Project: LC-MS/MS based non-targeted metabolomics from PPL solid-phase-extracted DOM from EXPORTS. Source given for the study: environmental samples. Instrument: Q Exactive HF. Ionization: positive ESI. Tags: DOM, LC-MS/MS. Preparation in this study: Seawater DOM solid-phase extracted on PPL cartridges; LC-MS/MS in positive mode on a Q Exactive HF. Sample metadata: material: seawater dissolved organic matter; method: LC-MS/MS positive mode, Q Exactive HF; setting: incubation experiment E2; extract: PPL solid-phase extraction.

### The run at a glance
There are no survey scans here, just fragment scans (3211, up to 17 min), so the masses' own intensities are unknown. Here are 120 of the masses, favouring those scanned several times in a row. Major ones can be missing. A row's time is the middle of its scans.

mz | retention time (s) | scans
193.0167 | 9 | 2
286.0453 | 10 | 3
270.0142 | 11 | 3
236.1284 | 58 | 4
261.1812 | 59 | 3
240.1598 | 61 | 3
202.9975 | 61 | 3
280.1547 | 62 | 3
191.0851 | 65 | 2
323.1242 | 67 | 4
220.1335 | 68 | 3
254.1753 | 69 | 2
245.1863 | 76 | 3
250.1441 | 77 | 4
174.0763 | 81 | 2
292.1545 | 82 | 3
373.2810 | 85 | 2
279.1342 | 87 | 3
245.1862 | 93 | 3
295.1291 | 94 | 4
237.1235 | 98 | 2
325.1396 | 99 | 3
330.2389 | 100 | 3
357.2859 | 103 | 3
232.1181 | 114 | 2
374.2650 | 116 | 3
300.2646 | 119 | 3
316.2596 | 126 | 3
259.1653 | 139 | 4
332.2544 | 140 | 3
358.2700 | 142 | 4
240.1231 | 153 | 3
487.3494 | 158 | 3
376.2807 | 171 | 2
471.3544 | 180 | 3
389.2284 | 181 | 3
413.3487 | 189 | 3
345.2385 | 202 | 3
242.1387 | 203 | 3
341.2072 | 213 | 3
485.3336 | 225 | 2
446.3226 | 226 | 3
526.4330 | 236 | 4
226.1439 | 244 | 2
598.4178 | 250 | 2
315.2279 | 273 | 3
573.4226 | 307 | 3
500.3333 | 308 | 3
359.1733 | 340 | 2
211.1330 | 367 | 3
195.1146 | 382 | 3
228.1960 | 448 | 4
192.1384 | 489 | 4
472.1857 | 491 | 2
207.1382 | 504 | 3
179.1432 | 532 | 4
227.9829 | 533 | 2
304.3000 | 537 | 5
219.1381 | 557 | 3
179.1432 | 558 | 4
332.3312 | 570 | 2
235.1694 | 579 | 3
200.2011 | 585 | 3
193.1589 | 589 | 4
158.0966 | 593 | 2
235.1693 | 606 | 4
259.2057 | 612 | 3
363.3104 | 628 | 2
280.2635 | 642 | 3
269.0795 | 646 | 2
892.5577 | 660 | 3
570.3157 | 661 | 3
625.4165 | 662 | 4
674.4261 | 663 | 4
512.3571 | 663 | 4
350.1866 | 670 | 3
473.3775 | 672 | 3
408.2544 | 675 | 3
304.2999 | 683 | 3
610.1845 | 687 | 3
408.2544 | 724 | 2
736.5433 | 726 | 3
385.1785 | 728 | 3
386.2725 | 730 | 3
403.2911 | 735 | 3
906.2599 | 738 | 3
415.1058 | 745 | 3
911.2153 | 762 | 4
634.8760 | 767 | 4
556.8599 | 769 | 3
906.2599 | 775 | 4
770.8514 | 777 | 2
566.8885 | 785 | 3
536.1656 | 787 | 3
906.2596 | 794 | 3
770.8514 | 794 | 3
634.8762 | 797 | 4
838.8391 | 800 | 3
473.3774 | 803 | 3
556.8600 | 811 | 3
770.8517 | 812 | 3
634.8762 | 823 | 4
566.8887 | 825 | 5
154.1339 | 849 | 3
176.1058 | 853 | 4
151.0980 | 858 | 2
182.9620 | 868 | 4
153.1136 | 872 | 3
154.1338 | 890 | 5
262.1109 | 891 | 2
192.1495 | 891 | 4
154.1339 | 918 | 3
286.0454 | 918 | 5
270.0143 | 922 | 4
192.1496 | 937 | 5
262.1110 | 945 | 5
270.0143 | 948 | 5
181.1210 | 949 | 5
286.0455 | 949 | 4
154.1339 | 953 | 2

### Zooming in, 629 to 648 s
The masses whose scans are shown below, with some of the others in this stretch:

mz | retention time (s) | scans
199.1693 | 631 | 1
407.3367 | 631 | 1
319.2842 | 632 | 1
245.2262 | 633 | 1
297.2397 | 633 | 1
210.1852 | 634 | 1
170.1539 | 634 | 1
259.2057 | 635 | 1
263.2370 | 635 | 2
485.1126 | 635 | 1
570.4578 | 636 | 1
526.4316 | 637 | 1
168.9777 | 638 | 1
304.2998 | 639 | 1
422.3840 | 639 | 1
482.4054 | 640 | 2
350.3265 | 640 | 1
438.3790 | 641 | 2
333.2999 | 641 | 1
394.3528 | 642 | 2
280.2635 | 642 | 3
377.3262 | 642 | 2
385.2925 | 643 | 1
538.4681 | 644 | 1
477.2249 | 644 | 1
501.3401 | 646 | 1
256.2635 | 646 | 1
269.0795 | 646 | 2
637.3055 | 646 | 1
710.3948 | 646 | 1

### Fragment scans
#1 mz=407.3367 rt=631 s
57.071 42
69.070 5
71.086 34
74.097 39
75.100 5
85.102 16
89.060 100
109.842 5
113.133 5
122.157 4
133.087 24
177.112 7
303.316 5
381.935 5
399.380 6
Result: Likely Laureth-5, CCCCCCCCCCCCOCCOCCOCCOCCOCCO or a close isomer (C22H46O6, [M+H]+).
Assigned peaks: 113.133 C8H17+; 85.102 C6H13+; 71.086 C5H11+; 69.070 C5H9+; 57.071 C4H9+

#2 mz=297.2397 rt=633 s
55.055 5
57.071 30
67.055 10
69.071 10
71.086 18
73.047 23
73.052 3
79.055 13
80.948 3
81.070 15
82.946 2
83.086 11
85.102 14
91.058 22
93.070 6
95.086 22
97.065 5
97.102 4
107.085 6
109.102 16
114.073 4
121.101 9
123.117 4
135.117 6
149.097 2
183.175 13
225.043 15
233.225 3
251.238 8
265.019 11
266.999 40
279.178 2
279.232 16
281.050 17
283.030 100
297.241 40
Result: Ion formula C16H34NaO3+; adduct and structure open. Another ion of the same compound would help confirm this. Much of the strong signal is not assigned to this ion.

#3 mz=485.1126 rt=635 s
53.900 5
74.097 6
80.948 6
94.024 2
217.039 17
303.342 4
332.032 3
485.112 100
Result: Best ion formula, uncertain: C23H21F3N2NaO3S+. Another ion of the same compound would help confirm this.
Assigned peaks: 485.112 C23H21F3N2NaO3S+ precursor; 332.032 C18H9F2NNaS+; 217.039 C9H7FN2NaO2+; 74.097 C4H12N+

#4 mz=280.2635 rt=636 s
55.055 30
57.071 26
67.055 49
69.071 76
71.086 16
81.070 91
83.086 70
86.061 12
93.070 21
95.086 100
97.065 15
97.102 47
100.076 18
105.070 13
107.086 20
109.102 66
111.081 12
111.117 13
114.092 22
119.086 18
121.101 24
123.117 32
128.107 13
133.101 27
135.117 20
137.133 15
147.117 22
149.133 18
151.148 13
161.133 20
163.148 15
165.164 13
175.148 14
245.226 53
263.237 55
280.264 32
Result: Tentatively the lipid FA 18:2 amide (C18H33NO, [M+H]+).
Assigned peaks: 280.264 C18H34NO+ precursor; 263.237 C18H31O+ loss of NH3; 245.226 C18H29+ loss of H2O + NH3; 165.164 C12H21+; 163.148 C12H19+; 151.148 C11H19+; 149.133 C11H17+; 147.117 C11H15+; 137.133 C10H17+; 135.117 C10H15+; 133.101 C10H13+; 128.107 C7H14NO+; 123.117 C9H15+; 121.101 C9H13+; 119.086 C9H11+; 114.092 C6H12NO+; 111.117 C8H15+; 111.081 C7H11O+; 109.102 C8H13+; 107.086 C8H11+; 105.070 C8H9+; 100.076 C5H10NO+; 97.102 C7H13+; 97.065 C6H9O+; 95.086 C7H11+; 93.070 C7H9+; 86.061 C4H8NO+; 83.086 C6H11+; 81.070 C6H9+; 71.086 C5H11+; 69.071 C5H9+; 67.055 C5H7+; 57.071 C4H9+; 55.055 C4H7+

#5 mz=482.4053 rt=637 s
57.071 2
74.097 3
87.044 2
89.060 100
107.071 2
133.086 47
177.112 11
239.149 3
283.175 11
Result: C25H56NO7+; most likely C25H52O7 as [M+NH4]+. No structure assigned. Likely class: Organooxygen compounds.
Possible structures for C25H52O7 [M+NH4]+ (probability): CCCCCCCCCCCCCOCCOCCOCCOCCOCCOCCO (0.27); CCCCCCCCCCCC(C)OCCOCCOCCOCCOCCOCCO (in silico) (0.08); something else (0.65)
Assigned peaks: 283.175 C12H27O7+

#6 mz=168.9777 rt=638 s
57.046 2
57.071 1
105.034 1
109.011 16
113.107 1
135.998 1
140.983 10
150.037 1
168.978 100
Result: Ion formula C7H5OS2+; adduct and structure open.
Assigned peaks: 168.978 C7H5OS2+ precursor; 140.983 C6H5S2+ loss of CO; 109.011 C6H5S+ loss of COS; 105.034 C7H5O+ loss of S2

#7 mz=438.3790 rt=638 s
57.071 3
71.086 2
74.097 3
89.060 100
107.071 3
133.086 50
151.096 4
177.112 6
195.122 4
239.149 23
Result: C23H52NO6+; most likely C23H48O6 as [M+NH4]+. No structure assigned. Likely class: Organooxygen compounds.
Possible structures for C23H48O6 [M+NH4]+ (probability): 2-[2-[2-[2-(2-tridecoxyethoxy)ethoxy]ethoxy]ethoxy]ethanol, CCCCCCCCCCCCCOCCOCCOCCOCCOCCO (0.20); CCCCCCCCCCCC(C)OCCOCCOCCOCCOCCO (in silico) (0.11); something else (0.69)
Assigned peaks: 239.149 C10H23O6+; 151.096 C6H15O4+

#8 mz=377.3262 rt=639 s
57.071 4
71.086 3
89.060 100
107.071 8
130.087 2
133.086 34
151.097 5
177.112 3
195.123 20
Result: Tentatively 2-[2-[2-(2-tridecoxyethoxy)ethoxy]ethoxy]ethanol, CCCCCCCCCCCCCOCCOCCOCCOCCO or a related isomer (C21H44O5, [M+H]+). Likely class: Organooxygen compounds.
Assigned peaks: 195.123 C8H19O5+; 151.097 C6H15O4+; 107.071 C4H11O3+

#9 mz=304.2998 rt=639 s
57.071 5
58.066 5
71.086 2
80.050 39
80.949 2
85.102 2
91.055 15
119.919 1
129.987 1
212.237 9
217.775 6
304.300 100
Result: Likely Benzododecinium, CCCCCCCCCCCC[N+](C)(C)Cc1ccccc1 or a close isomer (C21H38N, [M]+).
Assigned peaks: 304.300 C21H38N+ precursor; 212.237 C14H30N+ loss of C7H8; 91.055 C7H7+; 85.102 C6H13+; 80.050 C5H6N+; 71.086 C5H11+; 58.066 C3H8N+; 57.071 C4H9+

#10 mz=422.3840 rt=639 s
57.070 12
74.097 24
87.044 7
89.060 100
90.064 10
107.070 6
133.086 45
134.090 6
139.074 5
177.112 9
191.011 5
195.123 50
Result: Best ion formula, uncertain: C23H52NO5+. Likely class: Organooxygen compounds.
Assigned peaks: 195.123 C8H19O5+; 107.070 C4H11O3+; 87.044 C4H7O2+; 57.070 C4H9+

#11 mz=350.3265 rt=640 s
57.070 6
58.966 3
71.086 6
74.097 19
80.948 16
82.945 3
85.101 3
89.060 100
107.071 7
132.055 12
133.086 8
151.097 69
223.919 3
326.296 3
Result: Tentatively 2-[2-(2-tridecoxyethoxy)ethoxy]ethanol, CCCCCCCCCCCCCOCCOCCOCCO or a related isomer (C19H40O4, [M+NH4]+).
Assigned peaks: 151.097 C6H15O4+; 107.071 C4H11O3+; 71.086 C5H11+; 57.070 C4H9+

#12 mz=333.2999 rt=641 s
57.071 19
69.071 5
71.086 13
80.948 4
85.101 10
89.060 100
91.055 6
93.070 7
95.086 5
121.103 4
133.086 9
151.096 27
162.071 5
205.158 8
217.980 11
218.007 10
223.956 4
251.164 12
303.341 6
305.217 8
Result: Appears at about the same time as scan 11, and the two masses fit one molecule, C19H40O4, as [M+NH4]+ there and [M+H]+ here. Tentatively 2-[2-(2-tridecoxyethoxy)ethoxy]ethanol, CCCCCCCCCCCCCOCCOCCOCCO or a related isomer (C19H40O4, [M+H]+). Likely class: Organooxygen compounds.
Assigned peaks: 151.096 C6H15O4+; 95.086 C7H11+; 93.070 C7H9+; 91.055 C7H7+; 85.101 C6H13+; 71.086 C5H11+; 69.071 C5H9+; 57.071 C4H9+

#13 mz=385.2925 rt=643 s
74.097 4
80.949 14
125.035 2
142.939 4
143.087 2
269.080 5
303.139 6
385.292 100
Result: Best ion formula, uncertain: C20H42NaO5+. Another ion of the same compound would help confirm this.

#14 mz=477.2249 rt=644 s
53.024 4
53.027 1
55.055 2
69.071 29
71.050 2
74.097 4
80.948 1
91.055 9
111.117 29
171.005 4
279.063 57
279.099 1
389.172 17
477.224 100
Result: Tentatively CC(C)C(=O)OCC(C)(C)C(OC(=O)c1ccccc1C(=O)OCc1ccccc1)C(C)C or a related isomer (C27H34O6, [M+Na]+). Likely class: Benzene and substituted derivatives.
Assigned peaks: 477.224 C27H34NaO6+ precursor; 279.063 C15H12NaO4+; 111.117 C8H15+; 91.055 C7H7+; 69.071 C5H9+

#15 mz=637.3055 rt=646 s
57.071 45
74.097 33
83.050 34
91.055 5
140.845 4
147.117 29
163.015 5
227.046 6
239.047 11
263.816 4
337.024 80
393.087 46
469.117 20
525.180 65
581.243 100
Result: Best ion formula, uncertain: C33H51O8P2+.

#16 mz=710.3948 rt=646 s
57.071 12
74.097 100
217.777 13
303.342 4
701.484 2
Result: Tentative formulas, best first: C33H60NO15+, score 0.10. Small ions: 74.097 C4H12N+, 57.071 C4H9+.

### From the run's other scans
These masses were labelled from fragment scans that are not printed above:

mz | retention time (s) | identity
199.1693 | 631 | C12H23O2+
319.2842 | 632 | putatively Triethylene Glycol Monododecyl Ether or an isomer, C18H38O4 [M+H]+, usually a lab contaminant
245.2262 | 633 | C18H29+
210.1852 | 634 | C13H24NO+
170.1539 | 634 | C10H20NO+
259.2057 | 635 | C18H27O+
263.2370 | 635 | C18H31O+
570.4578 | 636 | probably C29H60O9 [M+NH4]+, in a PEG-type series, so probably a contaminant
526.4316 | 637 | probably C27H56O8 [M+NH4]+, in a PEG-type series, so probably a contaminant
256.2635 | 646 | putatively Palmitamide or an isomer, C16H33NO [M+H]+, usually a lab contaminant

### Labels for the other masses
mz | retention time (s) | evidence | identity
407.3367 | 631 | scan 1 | likely Laureth-5 or an isomer, C22H46O6 [M+H]+, usually a lab contaminant
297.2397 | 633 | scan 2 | probably C16H34NaO3+ (the spectrum may be mixed)
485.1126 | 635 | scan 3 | tentatively C23H21F3N2NaO3S+
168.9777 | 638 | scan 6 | C7H5OS2+
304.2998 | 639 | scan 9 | likely Benzododecinium or an isomer, C21H38N [M]+, usually a lab contaminant
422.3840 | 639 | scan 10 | tentatively C23H52NO5+
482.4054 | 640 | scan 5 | probably C25H52O7 [M+NH4]+, in a PEG-type series, so probably a contaminant
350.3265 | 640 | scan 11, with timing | probably [M+NH4]+ of the molecule that gives 333.2999 (tentatively 2-[2-(2-tridecoxyethoxy)ethoxy]ethanol or an isomer), usually a lab contaminant
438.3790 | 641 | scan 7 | probably C23H48O6 [M+NH4]+, in a PEG-type series, so probably a contaminant
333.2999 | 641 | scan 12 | tentatively 2-[2-(2-tridecoxyethoxy)ethoxy]ethanol or an isomer, C19H40O4 [M+H]+, usually a lab contaminant
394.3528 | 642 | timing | probably [M+NH4]+ of the molecule that gives 377.3262 (C21H44O5), usually a lab contaminant
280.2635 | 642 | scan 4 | tentatively FA 18:2 amide, C18H33NO [M+H]+
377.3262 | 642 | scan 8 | tentatively 2-[2-[2-(2-tridecoxyethoxy)ethoxy]ethoxy]ethanol or an isomer, C21H44O5 [M+H]+, usually a lab contaminant
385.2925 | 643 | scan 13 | tentatively C20H42NaO5+
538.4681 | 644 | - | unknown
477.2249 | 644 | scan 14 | tentatively CC(C)C(=O)OCC(C)(C)C(OC(=O)c1ccccc1C(=O)OCc1ccccc1)C(C)C or an isomer, C27H34O6 [M+Na]+, usually a lab contaminant
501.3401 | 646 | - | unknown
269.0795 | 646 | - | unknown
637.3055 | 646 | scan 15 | tentatively C33H51O8P2+
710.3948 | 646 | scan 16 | unknown

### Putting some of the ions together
- At 641 s, 2 masses probably come from one molecule, tentatively 2-[2-(2-tridecoxyethoxy)ethoxy]ethanol or an isomer (C19H40O4), usually a lab contaminant: 333.2999 [M+H]+ and 350.3265 [M+NH4]+.
- At 642 s, 2 masses probably come from one molecule, tentatively 2-[2-[2-(2-tridecoxyethoxy)ethoxy]ethoxy]ethanol or an isomer (C21H44O5), usually a lab contaminant: 377.3262 [M+H]+ and 394.3528 [M+NH4]+.